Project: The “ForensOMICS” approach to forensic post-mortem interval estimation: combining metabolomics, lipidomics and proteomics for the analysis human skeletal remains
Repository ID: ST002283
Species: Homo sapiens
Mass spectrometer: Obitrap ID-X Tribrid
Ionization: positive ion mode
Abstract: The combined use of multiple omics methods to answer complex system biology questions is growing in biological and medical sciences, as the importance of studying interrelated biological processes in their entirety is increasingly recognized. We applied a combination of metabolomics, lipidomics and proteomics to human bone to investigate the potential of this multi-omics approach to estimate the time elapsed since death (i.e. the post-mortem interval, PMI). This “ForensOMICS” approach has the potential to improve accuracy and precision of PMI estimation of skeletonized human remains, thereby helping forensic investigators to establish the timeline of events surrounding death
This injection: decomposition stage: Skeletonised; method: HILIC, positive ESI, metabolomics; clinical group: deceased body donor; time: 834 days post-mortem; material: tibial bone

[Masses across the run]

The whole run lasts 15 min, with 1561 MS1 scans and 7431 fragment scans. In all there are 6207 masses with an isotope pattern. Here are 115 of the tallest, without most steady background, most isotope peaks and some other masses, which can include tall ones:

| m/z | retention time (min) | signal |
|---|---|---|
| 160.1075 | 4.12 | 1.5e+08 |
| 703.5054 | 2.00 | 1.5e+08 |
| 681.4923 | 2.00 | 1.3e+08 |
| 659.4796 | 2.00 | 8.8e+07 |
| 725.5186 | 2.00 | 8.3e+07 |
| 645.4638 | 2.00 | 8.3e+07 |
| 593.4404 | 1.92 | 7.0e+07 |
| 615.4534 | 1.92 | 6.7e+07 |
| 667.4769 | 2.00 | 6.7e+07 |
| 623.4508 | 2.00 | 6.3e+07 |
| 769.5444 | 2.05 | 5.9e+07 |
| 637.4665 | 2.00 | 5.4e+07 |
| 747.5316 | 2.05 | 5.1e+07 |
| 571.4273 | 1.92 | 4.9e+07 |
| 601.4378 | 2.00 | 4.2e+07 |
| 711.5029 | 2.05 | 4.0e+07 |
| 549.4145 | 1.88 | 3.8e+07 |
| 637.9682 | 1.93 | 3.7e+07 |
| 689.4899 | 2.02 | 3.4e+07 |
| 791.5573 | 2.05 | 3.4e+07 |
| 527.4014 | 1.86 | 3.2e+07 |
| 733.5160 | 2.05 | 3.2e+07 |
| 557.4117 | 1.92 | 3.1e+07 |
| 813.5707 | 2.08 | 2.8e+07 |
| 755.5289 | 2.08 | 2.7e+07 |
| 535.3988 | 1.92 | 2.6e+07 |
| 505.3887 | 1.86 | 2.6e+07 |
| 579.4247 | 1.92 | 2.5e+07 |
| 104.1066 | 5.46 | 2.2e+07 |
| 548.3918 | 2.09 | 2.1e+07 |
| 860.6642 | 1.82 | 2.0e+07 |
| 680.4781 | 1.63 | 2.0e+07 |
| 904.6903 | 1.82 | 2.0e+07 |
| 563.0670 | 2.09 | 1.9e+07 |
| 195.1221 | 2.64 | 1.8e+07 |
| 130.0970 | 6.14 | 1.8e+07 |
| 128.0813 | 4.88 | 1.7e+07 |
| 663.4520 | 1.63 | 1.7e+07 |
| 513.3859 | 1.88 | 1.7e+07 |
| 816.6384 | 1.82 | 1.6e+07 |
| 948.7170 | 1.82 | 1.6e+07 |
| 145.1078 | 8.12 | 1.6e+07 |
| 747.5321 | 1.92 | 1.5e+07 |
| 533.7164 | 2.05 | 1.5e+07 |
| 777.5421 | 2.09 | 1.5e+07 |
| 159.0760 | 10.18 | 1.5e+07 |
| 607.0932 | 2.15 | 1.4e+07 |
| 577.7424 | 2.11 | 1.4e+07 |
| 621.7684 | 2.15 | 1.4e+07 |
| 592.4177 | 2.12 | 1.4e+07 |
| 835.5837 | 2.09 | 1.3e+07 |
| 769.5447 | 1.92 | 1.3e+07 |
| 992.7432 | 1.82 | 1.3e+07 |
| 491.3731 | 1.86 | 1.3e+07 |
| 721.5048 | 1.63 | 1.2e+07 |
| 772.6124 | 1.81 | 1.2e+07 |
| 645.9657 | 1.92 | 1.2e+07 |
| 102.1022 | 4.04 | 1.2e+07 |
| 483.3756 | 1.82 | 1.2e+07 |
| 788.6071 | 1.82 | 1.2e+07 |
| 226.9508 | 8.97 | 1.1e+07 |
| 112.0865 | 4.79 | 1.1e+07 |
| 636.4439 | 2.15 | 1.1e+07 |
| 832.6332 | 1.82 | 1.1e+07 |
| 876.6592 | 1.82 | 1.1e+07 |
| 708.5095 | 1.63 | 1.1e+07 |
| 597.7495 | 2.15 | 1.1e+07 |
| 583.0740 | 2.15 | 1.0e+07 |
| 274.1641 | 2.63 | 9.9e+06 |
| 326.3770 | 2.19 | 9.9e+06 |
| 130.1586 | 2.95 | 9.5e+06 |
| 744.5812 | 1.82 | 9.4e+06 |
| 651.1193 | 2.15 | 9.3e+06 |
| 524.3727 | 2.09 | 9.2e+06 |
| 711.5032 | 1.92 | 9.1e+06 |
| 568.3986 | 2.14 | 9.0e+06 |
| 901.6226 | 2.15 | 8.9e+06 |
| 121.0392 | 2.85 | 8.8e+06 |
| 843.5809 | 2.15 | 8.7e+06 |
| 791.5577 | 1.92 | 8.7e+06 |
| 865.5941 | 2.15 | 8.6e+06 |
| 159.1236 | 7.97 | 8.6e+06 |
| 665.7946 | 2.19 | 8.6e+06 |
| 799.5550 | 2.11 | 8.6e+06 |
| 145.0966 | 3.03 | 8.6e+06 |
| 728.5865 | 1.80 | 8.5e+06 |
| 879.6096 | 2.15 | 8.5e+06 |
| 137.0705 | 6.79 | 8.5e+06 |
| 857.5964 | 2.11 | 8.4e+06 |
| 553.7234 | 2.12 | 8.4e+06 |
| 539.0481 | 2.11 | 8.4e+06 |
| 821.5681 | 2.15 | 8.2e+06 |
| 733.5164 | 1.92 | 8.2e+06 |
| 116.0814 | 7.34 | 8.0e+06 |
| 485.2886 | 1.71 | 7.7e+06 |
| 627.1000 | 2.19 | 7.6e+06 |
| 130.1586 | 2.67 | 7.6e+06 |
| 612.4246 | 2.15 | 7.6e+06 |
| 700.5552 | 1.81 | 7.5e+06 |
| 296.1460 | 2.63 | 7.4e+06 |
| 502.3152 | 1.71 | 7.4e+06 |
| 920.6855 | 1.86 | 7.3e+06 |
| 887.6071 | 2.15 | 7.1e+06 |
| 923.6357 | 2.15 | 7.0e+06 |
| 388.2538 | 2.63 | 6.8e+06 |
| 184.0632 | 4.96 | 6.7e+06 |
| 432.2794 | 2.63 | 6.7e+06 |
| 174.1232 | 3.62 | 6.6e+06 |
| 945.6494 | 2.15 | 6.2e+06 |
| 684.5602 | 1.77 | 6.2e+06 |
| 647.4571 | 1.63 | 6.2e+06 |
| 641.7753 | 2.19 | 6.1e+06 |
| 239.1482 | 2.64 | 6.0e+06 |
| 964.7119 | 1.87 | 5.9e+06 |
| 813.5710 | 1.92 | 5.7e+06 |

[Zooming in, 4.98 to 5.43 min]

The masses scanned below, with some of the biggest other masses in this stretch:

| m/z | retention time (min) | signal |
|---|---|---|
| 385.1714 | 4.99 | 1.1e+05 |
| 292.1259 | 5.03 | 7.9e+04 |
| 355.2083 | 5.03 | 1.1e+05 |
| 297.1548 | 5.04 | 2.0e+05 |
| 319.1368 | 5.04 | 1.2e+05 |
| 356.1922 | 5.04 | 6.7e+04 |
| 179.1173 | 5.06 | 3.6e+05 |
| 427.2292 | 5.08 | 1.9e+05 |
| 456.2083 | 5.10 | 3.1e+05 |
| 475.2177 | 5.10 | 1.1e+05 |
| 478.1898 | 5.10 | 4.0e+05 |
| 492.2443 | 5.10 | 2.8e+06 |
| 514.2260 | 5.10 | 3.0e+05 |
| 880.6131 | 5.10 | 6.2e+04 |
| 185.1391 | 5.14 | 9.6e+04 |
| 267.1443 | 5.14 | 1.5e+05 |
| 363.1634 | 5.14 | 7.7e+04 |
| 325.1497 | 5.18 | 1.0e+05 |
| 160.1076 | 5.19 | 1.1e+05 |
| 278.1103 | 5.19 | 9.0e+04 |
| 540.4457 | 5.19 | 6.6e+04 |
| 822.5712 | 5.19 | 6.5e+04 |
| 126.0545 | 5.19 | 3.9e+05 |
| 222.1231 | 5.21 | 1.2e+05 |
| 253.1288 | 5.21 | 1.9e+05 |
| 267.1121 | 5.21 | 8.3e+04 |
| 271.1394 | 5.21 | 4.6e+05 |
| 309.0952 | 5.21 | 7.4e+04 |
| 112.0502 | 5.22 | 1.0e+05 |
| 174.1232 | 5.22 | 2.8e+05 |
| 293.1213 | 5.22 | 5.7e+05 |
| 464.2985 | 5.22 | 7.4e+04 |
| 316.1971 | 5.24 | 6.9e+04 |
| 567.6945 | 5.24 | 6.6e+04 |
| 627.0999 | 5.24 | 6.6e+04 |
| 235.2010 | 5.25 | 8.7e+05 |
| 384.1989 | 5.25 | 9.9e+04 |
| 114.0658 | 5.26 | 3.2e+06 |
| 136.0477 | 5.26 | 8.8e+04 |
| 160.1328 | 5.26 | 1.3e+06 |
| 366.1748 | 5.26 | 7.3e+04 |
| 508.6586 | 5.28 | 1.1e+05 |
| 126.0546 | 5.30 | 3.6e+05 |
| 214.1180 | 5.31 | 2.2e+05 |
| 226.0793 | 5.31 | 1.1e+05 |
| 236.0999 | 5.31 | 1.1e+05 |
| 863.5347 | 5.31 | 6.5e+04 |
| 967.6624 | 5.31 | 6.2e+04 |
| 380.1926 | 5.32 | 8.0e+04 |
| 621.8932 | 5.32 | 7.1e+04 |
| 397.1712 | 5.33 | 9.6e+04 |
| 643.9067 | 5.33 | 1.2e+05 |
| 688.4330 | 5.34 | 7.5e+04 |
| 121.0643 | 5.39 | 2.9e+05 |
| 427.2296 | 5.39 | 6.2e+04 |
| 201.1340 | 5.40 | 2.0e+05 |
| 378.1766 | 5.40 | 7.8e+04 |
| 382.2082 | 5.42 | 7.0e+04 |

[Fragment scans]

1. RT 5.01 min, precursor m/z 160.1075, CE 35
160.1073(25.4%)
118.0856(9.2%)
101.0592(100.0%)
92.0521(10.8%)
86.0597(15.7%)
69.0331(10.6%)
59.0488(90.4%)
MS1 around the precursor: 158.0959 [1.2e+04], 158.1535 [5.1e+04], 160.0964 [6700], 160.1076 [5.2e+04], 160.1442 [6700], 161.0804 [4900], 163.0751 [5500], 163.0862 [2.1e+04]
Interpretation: C6H14N3O2+; most likely C6H13N3O2 as [M+H]+. No structure assigned. Estimated probability 1.00.
Ranked candidates for C6H13N3O2 [M+H]+: 0.49 Guanidinobutyric acid methyl ester, COC(=O)CCCNC(=N)N; 0.51 other
Assigned peaks: 59.0488 C3H7O+ (loss of C3H7N3O); 69.0331 C4H5O+ (loss of C2H9N3O); 86.0597 C4H8NO+ (loss of C2H6N2O); 101.0592 C5H9O2+ (loss of CH5N3); 118.0856 C5H12NO2+ (loss of CH2N2); 160.1073 C6H14N3O2+ precursor

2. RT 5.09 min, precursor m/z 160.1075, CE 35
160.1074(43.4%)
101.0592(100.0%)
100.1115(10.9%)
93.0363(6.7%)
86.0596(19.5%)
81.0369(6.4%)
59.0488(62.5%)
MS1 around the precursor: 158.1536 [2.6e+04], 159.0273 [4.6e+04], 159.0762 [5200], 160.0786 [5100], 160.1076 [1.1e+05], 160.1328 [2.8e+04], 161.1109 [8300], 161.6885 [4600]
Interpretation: C6H14N3O2+; most likely C6H13N3O2 as [M+H]+. No structure assigned. Estimated probability 0.99. Likely class: Carboxylic acids and derivatives.
Ranked candidates for C6H13N3O2 [M+H]+: 0.49 Guanidinobutyric acid methyl ester, COC(=O)CCCNC(=N)N; 0.51 other
Assigned peaks: 59.0488 C3H7O+ (loss of C3H7N3O); 86.0596 C4H8NO+ (loss of C2H6N2O); 101.0592 C5H9O2+ (loss of CH5N3); 160.1074 C6H14N3O2+ precursor

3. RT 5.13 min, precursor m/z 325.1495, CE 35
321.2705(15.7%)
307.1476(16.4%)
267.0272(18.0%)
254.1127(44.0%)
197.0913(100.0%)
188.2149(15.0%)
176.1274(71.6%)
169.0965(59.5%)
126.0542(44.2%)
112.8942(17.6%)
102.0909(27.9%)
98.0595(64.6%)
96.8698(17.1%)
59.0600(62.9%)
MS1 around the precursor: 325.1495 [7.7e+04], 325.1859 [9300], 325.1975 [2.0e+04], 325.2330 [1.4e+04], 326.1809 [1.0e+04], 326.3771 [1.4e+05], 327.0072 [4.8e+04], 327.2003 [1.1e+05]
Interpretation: Ion formula C14H21N4O5+; adduct and structure open. Estimated probability 0.93.
Assigned peaks: 59.0600 C2H7N2+; 98.0595 C5H8NO+; 102.0909 C5H12NO+; 126.0542 C6H8NO2+ (loss of C8H13N3O3); 169.0965 C8H13N2O2+ (loss of C6H8N2O3); 176.1274 C8H18NO3+ (loss of C6H3N3O2); 197.0913 C9H13N2O3+ (loss of C5H8N2O2); 254.1127 C11H16N3O4+ (loss of C3H5NO)

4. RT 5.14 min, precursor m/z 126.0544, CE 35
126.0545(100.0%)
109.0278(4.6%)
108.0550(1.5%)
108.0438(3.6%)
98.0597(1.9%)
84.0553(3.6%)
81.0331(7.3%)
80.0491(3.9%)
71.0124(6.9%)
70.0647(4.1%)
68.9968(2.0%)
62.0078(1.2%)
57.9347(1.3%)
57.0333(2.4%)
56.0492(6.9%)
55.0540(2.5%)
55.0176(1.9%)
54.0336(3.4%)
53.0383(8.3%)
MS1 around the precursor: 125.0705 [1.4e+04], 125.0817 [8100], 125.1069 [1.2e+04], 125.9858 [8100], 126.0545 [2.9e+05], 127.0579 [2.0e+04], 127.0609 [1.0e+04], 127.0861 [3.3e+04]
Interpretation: Ion formula C6H8NO2+; adduct and structure open. Estimated probability 1.00.
Assigned peaks: 53.0383 C4H5+ (loss of C2H3NO2); 54.0336 C3H4N+ (loss of C3H4O2); 55.0176 C3H3O+ (loss of C3H5NO); 55.0540 C4H7+ (loss of C2HNO2); 56.0492 C3H6N+ (loss of C3H2O2); 57.0333 C3H5O+ (loss of C3H3NO); 68.9968 C3HO2+ (loss of C3H7N); 70.0647 C4H8N+ (loss of C2O2); 71.0124 C3H3O2+ (loss of C3H5N); 80.0491 C5H6N+ (loss of CH2O2); 81.0331 C5H5O+ (loss of CH3NO); 98.0597 C5H8NO+ (loss of CO); 108.0438 C6H6NO+ (loss of H2O); 109.0278 C6H5O2+ (loss of NH3); 126.0545 C6H8NO2+ precursor

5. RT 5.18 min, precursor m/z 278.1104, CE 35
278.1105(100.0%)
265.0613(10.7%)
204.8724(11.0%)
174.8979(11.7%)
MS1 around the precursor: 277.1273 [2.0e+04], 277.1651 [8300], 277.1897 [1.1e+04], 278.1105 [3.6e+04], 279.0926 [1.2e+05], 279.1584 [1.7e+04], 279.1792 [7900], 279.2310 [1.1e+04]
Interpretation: Best ion formula, uncertain: C11H17N3NaO4+. Another ion of the same compound would help confirm this.

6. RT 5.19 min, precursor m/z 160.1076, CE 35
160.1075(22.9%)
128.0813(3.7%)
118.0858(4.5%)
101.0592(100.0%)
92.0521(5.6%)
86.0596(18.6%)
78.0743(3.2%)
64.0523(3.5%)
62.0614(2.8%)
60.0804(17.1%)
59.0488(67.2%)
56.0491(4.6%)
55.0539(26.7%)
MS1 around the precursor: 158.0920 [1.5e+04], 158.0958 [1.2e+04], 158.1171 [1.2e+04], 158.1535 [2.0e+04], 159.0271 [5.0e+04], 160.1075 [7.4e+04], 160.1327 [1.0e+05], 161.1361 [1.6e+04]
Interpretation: C6H14N3O2+; most likely C6H13N3O2 as [M+H]+. No structure assigned. Estimated probability 0.97. Likely class: Carboxylic acids and derivatives.
Ranked candidates for C6H13N3O2 [M+H]+: 0.48 Guanidinobutyric acid methyl ester, COC(=O)CCCNC(=N)N; 0.52 other
Assigned peaks: 55.0539 C4H7+ (loss of C2H7N3O2); 56.0491 C3H6N+ (loss of C3H8N2O2); 59.0488 C3H7O+ (loss of C3H7N3O); 60.0804 C3H10N+ (loss of C3H4N2O2); 86.0596 C4H8NO+ (loss of C2H6N2O); 101.0592 C5H9O2+ (loss of CH5N3); 118.0858 C5H12NO2+ (loss of CH2N2); 160.1075 C6H14N3O2+ precursor

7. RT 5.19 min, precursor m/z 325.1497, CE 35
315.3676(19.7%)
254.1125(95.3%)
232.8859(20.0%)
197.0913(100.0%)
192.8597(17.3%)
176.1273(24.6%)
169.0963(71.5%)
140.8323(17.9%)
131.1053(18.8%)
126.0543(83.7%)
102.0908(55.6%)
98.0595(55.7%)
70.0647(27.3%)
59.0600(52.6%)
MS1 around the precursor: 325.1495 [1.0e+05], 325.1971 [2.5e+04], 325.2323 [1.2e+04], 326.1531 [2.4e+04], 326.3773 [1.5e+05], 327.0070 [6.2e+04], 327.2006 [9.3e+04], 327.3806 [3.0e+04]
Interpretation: Ion formula C14H21N4O5+; adduct and structure open. Estimated probability 0.93.
Assigned peaks: 59.0600 C2H7N2+; 70.0647 C4H8N+; 98.0595 C5H8NO+; 102.0908 C5H12NO+; 126.0543 C6H8NO2+ (loss of C8H13N3O3); 131.1053 C7H15O2+ (loss of C7H6N4O3); 169.0963 C8H13N2O2+ (loss of C6H8N2O3); 176.1273 C8H18NO3+ (loss of C6H3N3O2); 197.0913 C9H13N2O3+ (loss of C5H8N2O2); 254.1125 C11H16N3O4+ (loss of C3H5NO)

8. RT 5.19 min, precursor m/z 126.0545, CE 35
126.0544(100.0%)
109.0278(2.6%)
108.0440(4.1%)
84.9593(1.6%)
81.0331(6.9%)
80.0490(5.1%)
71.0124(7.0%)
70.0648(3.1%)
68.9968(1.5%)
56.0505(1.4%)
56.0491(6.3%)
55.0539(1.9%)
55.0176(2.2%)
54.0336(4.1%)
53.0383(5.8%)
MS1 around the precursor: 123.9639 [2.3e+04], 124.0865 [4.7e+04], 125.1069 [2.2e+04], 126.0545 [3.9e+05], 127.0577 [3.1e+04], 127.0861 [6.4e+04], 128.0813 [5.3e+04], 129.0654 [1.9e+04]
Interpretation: Ion formula C6H8NO2+; adduct and structure open. Estimated probability 1.00.
Assigned peaks: 53.0383 C4H5+ (loss of C2H3NO2); 54.0336 C3H4N+ (loss of C3H4O2); 55.0176 C3H3O+ (loss of C3H5NO); 55.0539 C4H7+ (loss of C2HNO2); 56.0491 C3H6N+ (loss of C3H2O2); 68.9968 C3HO2+ (loss of C3H7N); 70.0648 C4H8N+ (loss of C2O2); 71.0124 C3H3O2+ (loss of C3H5N); 80.0490 C5H6N+ (loss of CH2O2); 81.0331 C5H5O+ (loss of CH3NO); 108.0440 C6H6NO+ (loss of H2O); 109.0278 C6H5O2+ (loss of NH3); 126.0544 C6H8NO2+ precursor

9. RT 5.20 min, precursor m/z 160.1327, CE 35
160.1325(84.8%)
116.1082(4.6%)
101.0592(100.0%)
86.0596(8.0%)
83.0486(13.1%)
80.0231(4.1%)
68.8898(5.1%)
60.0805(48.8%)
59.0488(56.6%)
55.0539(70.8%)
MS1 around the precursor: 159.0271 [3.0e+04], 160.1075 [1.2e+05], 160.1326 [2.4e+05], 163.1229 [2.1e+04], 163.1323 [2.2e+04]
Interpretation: Ion formula C8H18NO2+; adduct and structure open. Possibly formed in the source. Estimated probability 1.00.
Assigned peaks: 55.0539 C4H7+ (loss of C4H11NO2); 59.0488 C3H7O+ (loss of C5H11NO); 60.0805 C3H10N+ (loss of C5H8O2); 83.0486 C5H7O+; 86.0596 C4H8NO+ (loss of C4H10O); 101.0592 C5H9O2+ (loss of C3H9N); 160.1325 C8H18NO2+ precursor

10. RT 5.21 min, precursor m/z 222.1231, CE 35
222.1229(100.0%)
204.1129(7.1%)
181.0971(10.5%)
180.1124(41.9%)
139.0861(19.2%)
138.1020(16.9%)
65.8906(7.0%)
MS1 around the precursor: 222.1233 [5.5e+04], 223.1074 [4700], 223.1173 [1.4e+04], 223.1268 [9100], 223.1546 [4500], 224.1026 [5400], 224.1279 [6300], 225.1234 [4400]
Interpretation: C11H16N3O2+; most likely C11H15N3O2 as [M+H]+. No structure assigned. Estimated probability 0.76.
Ranked candidates for C11H15N3O2 [M+H]+: 0.05 N-(5-acetamido-2,6-dimethyl-3-pyridinyl)acetamide, CC(=O)Nc1cc(NC(C)=O)c(C)nc1C; 0.04 N-[[6-(acetamidomethyl)-2-pyridinyl]methyl]acetamide, CC(=O)NCc1cccc(CNC(C)=O)n1; 0.03 N-(6-acetamido-4-ethyl-2-pyridinyl)acetamide, CCc1cc(NC(C)=O)nc(NC(C)=O)c1; 0.88 other
Assigned peaks: 138.1020 C7H12N3+ (loss of C4H4O2); 139.0861 C7H11N2O+ (loss of C4H5NO); 180.1124 C9H14N3O+ (loss of C2H2O); 181.0971 C9H13N2O2+ (loss of C2H3N); 204.1129 C11H14N3O+ (loss of H2O); 222.1229 C11H16N3O2+ precursor

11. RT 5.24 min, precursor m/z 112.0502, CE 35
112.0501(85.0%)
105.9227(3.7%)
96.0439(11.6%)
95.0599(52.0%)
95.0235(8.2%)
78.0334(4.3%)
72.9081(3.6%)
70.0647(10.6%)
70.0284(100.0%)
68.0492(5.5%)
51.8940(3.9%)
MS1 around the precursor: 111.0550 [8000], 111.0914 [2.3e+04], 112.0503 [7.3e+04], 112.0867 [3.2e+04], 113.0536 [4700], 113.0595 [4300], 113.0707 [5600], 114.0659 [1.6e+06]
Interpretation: C4H6N3O+; most likely C4H5N3O as [M+H]+. No structure assigned. Estimated probability 1.00. Likely class: Diazines.
Ranked candidates for C4H5N3O [M+H]+: 0.44 Isocytosine, Nc1nc(=O)cc[nH]1; 0.06 4-amino-5H-pyrimidin-2-one, NC1=NC(=O)N=CC1; 0.50 other
Assigned peaks: 70.0284 C3H4NO+ (loss of CH2N2); 95.0235 C4H3N2O+ (loss of NH3); 112.0501 C4H6N3O+ precursor

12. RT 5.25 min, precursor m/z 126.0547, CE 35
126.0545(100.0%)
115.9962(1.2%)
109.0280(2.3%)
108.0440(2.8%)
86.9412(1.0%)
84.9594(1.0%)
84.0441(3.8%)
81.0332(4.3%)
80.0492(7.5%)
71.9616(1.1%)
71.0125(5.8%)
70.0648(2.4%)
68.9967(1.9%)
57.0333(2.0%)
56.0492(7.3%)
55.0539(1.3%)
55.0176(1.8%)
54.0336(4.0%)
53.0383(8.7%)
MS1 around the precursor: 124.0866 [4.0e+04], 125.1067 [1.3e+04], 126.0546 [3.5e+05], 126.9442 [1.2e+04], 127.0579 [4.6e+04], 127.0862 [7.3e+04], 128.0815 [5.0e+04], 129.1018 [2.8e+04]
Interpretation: Ion formula C6H8NO2+; adduct and structure open. Estimated probability 1.00.
Assigned peaks: 53.0383 C4H5+ (loss of C2H3NO2); 54.0336 C3H4N+ (loss of C3H4O2); 55.0176 C3H3O+ (loss of C3H5NO); 55.0539 C4H7+ (loss of C2HNO2); 56.0492 C3H6N+ (loss of C3H2O2); 57.0333 C3H5O+ (loss of C3H3NO); 68.9967 C3HO2+ (loss of C3H7N); 70.0648 C4H8N+ (loss of C2O2); 71.0125 C3H3O2+ (loss of C3H5N); 80.0492 C5H6N+ (loss of CH2O2); 81.0332 C5H5O+ (loss of CH3NO); 84.0441 C4H6NO+ (loss of C2H2O); 108.0440 C6H6NO+ (loss of H2O); 109.0280 C6H5O2+ (loss of NH3); 126.0545 C6H8NO2+ precursor

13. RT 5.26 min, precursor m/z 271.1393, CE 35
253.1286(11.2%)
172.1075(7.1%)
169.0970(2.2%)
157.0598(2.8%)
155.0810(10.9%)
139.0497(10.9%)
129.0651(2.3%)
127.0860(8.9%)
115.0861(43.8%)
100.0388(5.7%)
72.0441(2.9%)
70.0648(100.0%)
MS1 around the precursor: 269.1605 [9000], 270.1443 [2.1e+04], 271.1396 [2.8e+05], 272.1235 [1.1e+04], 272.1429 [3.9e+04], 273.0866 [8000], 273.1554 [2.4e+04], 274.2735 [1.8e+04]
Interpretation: C11H19N4O4+; most likely C11H18N4O4 as [M+H]+. No structure assigned. Estimated probability 0.99.
Ranked candidates for C11H18N4O4 [M+H]+: 0.19 CC(=O)NCC(=O)NCC(=O)N1CCCC1C(N)=O (in silico); 0.81 other
Assigned peaks: 70.0648 C4H8N+; 100.0388 C4H6NO2+ (loss of C7H13N3O2); 115.0861 C5H11N2O+ (loss of C6H8N2O3); 127.0860 C6H11N2O+ (loss of C5H8N2O3); 139.0497 C6H7N2O2+ (loss of C5H12N2O2); 155.0810 C7H11N2O2+ (loss of C4H8N2O2); 172.1075 C7H14N3O2+ (loss of C4H5NO2); 253.1286 C11H17N4O3+ (loss of H2O)

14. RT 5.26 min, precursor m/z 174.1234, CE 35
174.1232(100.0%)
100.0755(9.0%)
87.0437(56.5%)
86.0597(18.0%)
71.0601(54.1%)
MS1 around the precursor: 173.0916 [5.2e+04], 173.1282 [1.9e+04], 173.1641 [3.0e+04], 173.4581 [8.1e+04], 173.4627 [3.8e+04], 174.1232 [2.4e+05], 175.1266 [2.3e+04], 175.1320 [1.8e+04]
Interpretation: Ion formula C7H16N3O2+; adduct and structure open. Estimated probability 1.00.
Ranked candidates for C7H15N3O2 [M+H]+: 0.07 4-[[amino(dimethylamino)methylidene]amino]butanoic acid, CN(C)C(N)=NCCCC(=O)O; 0.05 CN=C(NC)NCCCC(=O)O (in silico); 0.88 other
Assigned peaks: 71.0601 C3H7N2+ (loss of C4H9NO2); 86.0597 C4H8NO+ (loss of C3H8N2O); 87.0437 C4H7O2+ (loss of C3H9N3); 100.0755 C5H10NO+ (loss of C2H6N2O); 174.1232 C7H16N3O2+ precursor

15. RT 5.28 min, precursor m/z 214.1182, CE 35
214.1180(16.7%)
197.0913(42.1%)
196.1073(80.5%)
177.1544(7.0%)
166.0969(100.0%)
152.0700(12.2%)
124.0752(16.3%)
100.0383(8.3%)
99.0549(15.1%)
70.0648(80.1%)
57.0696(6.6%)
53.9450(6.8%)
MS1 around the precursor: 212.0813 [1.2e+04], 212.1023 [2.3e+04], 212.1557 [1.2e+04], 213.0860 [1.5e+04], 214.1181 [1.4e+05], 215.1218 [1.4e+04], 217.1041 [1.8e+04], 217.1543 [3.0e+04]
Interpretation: C9H16N3O3+; most likely C9H15N3O3 as [M+H]+. No structure assigned. Estimated probability 0.74.
Assigned peaks: 57.0696 C4H9+ (loss of C5H7N3O3); 70.0648 C4H8N+ (loss of C5H8N2O3); 99.0549 C4H7N2O+ (loss of C5H9NO2); 100.0383 C4H6NO2+ (loss of C5H10N2O); 124.0752 C7H10NO+ (loss of C2H6N2O2); 152.0700 C8H10NO2+ (loss of CH6N2O); 166.0969 C8H12N3O+ (loss of CH4O2); 196.1073 C9H14N3O2+ (loss of H2O); 197.0913 C9H13N2O3+ (loss of NH3); 214.1180 C9H16N3O3+ precursor

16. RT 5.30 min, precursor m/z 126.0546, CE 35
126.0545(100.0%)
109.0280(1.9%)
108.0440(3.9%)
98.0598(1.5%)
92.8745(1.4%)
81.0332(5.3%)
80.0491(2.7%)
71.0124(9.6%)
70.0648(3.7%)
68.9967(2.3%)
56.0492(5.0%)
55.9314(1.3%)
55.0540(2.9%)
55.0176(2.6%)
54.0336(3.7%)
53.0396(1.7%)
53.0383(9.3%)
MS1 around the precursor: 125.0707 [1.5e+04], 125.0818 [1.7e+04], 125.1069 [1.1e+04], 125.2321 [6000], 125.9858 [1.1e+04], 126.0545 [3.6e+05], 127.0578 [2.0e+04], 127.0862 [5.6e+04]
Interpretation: C6H8NO2+; most likely C6H7NO2 as [M+H]+. No structure assigned. Estimated probability 0.99.
Ranked candidates for C6H7NO2 [M+H]+: 0.06 2-methyl-4H-1,4-oxazepin-5-one, CC1=CNC(=O)C=CO1; 0.04 Cc1occc(=O)c1N (in silico); 0.03 Cc1c(N)occc1=O (in silico); 0.87 other
Assigned peaks: 53.0383 C4H5+ (loss of C2H3NO2); 54.0336 C3H4N+ (loss of C3H4O2); 55.0176 C3H3O+ (loss of C3H5NO); 55.0540 C4H7+ (loss of C2HNO2); 56.0492 C3H6N+ (loss of C3H2O2); 68.9967 C3HO2+ (loss of C3H7N); 70.0648 C4H8N+ (loss of C2O2); 71.0124 C3H3O2+ (loss of C3H5N); 80.0491 C5H6N+ (loss of CH2O2); 81.0332 C5H5O+ (loss of CH3NO); 98.0598 C5H8NO+ (loss of CO); 108.0440 C6H6NO+ (loss of H2O); 109.0280 C6H5O2+ (loss of NH3); 126.0545 C6H8NO2+ precursor

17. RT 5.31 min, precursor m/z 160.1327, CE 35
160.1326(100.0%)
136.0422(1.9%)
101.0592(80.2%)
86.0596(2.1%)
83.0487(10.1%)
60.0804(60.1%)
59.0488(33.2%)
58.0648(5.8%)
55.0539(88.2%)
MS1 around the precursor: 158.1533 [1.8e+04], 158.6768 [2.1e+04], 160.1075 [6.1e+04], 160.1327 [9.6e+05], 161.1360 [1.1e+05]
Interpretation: Ion formula C8H18NO2+; adduct and structure open. Possibly formed in the source. Estimated probability 1.00.
Assigned peaks: 55.0539 C4H7+ (loss of C4H11NO2); 58.0648 C3H8N+ (loss of C5H10O2); 59.0488 C3H7O+ (loss of C5H11NO); 60.0804 C3H10N+ (loss of C5H8O2); 83.0487 C5H7O+; 101.0592 C5H9O2+ (loss of C3H9N); 160.1326 C8H18NO2+ precursor

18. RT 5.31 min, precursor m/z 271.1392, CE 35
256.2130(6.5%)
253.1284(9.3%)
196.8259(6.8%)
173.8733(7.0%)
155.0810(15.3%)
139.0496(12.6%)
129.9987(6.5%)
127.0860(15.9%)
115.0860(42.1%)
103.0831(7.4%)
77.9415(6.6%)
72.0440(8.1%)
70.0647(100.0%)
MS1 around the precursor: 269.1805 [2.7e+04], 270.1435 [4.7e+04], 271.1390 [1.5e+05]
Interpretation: C11H19N4O4+; most likely C11H18N4O4 as [M+H]+. No structure assigned. Estimated probability 0.97.
Ranked candidates for C11H18N4O4 [M+H]+: 0.19 CC(=O)NCC(=O)NCC(=O)N1CCCC1C(N)=O (in silico); 0.81 other
Assigned peaks: 70.0647 C4H8N+; 72.0440 C3H6NO+ (loss of C8H13N3O3); 115.0860 C5H11N2O+ (loss of C6H8N2O3); 127.0860 C6H11N2O+ (loss of C5H8N2O3); 139.0496 C6H7N2O2+ (loss of C5H12N2O2); 155.0810 C7H11N2O2+ (loss of C4H8N2O2); 253.1284 C11H17N4O3+ (loss of H2O)

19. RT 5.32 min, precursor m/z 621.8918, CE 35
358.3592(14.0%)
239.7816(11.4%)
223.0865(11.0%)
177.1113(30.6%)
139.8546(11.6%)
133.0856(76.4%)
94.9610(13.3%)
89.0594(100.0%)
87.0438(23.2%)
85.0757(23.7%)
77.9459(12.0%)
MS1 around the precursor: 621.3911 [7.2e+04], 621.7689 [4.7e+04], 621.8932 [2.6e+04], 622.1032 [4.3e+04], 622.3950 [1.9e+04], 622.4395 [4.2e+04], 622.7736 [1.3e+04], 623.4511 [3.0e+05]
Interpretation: No confident match or formula. The spectrum may be mixed.

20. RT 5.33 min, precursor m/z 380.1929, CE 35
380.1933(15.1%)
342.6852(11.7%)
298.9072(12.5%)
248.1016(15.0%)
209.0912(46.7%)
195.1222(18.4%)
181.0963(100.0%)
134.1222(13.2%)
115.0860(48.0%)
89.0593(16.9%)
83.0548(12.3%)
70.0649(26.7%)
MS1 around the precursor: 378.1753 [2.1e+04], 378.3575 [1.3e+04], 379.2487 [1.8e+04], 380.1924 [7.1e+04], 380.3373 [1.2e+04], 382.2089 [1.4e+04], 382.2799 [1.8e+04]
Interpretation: Unassigned.

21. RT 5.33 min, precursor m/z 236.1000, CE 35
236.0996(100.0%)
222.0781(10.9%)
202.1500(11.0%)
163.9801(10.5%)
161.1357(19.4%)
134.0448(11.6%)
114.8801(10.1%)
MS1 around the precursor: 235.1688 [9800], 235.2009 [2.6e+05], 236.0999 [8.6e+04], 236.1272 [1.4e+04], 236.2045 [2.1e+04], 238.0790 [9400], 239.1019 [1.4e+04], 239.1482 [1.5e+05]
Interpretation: Ion formula C9H15N3NaO3+; adduct and structure open. Another ion of the same compound would help confirm this.

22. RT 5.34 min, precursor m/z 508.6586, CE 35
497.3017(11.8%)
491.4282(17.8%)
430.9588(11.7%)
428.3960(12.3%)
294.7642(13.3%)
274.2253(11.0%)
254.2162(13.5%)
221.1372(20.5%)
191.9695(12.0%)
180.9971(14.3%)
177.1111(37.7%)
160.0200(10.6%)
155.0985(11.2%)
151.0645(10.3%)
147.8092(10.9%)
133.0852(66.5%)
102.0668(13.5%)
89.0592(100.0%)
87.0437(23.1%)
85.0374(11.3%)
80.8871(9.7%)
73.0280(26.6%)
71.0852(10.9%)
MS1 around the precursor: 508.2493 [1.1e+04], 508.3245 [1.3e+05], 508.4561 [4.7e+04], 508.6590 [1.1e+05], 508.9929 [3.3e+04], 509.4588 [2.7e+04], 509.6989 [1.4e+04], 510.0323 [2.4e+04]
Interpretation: Not annotated. The spectrum may be mixed.

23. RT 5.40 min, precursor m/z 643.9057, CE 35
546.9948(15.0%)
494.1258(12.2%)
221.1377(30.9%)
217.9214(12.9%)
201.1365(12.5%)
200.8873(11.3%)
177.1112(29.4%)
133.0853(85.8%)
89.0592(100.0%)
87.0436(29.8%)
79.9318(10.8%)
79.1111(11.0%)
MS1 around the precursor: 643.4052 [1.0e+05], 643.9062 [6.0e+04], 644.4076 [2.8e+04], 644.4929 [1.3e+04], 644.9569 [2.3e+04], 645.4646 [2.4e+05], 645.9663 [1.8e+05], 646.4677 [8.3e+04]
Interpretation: Not annotated. The spectrum may be mixed.

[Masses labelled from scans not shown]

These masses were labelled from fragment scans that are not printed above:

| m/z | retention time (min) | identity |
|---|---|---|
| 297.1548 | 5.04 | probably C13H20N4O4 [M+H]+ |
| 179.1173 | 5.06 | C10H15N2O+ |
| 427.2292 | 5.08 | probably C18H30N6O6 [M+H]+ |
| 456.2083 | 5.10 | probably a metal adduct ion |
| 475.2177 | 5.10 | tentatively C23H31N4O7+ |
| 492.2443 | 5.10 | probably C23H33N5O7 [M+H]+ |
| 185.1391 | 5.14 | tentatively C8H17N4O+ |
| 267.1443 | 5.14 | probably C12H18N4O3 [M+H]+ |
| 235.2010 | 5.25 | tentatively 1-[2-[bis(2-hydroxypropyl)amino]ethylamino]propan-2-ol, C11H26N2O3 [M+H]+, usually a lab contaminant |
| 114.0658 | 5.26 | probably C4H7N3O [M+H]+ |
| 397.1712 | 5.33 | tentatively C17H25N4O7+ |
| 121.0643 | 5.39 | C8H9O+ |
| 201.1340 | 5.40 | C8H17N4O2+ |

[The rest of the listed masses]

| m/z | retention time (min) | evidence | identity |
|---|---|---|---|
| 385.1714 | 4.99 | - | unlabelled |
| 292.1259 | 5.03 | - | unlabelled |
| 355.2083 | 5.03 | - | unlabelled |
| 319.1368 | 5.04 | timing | probably [M+Na]+ of the molecule that gives 297.1548 (C13H20N4O4) |
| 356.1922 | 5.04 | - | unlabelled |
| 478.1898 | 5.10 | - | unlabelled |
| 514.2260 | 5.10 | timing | probably [M+Na]+ of the molecule that gives 492.2443 (C23H33N5O7) |
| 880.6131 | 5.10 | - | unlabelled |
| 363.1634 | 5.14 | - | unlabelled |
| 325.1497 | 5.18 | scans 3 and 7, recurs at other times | C14H21N4O5+ (perhaps background, or a peak's tail) |
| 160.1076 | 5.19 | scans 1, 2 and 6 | probably C6H13N3O2 [M+H]+ |
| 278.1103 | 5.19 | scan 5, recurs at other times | tentatively C11H17N3NaO4+ (perhaps background, or a peak's tail) |
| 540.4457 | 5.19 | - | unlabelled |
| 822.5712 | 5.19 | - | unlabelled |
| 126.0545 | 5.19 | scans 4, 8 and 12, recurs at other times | C6H8NO2+ (perhaps background, or a peak's tail) |
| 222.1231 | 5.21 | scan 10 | probably C11H15N3O2 [M+H]+ |
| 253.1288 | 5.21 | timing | probably [M+H-H2O]+ of the molecule that gives 271.1394 (C11H18N4O4) |
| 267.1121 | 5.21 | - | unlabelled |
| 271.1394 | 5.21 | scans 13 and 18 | probably C11H18N4O4 [M+H]+ |
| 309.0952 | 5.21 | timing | probably [M+K]+ of the molecule that gives 271.1394 (C11H18N4O4) |
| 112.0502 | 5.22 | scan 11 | probably C4H5N3O [M+H]+ |
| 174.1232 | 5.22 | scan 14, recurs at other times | C7H16N3O2+ (perhaps background, or a peak's tail) |
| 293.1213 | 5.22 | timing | probably [M+Na]+ of the molecule that gives 271.1394 (C11H18N4O4) |
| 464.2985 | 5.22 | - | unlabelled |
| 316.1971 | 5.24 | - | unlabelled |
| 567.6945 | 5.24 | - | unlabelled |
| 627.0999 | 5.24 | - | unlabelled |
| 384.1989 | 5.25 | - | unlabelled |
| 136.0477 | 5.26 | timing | probably [M+Na]+ of the molecule that gives 114.0658 (C4H7N3O) |
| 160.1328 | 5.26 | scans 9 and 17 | C8H18NO2+ |
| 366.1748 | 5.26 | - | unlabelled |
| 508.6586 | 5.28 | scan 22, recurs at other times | unlabelled (perhaps background, or a peak's tail) |
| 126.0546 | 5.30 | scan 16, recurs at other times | probably C6H7NO2 [M+H]+ (perhaps background, or a peak's tail) |
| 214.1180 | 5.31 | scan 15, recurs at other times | probably C9H15N3O3 [M+H]+ (perhaps background, or a peak's tail) |
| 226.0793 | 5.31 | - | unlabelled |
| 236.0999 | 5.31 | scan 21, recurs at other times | probably C9H15N3NaO3+ (perhaps background, or a peak's tail) |
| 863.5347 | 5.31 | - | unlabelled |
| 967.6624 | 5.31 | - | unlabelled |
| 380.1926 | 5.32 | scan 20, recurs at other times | unlabelled (perhaps background, or a peak's tail) |
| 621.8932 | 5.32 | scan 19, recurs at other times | unlabelled (perhaps background, or a peak's tail) |
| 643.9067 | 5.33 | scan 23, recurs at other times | unlabelled (perhaps background, or a peak's tail) |
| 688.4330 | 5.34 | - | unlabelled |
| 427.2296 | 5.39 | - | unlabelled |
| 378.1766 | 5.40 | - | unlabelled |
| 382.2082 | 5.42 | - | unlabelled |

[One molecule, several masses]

- At 5.04 min, 2 masses probably come from one molecule, C13H20N4O4: 297.1548 [M+H]+ and 319.1368 [M+Na]+.
- At 5.10 min, 2 masses probably come from one molecule, C23H33N5O7: 492.2443 [M+H]+ and 514.2260 [M+Na]+.
- At 5.21 min, 4 masses probably come from one molecule, C11H18N4O4: 271.1394 [M+H]+, 293.1213 [M+Na]+, 309.0952 [M+K]+ and 253.1288 [M+H-H2O]+.
- At 5.26 min, 2 masses probably come from one molecule, C4H7N3O: 114.0658 [M+H]+ and 136.0477 [M+Na]+.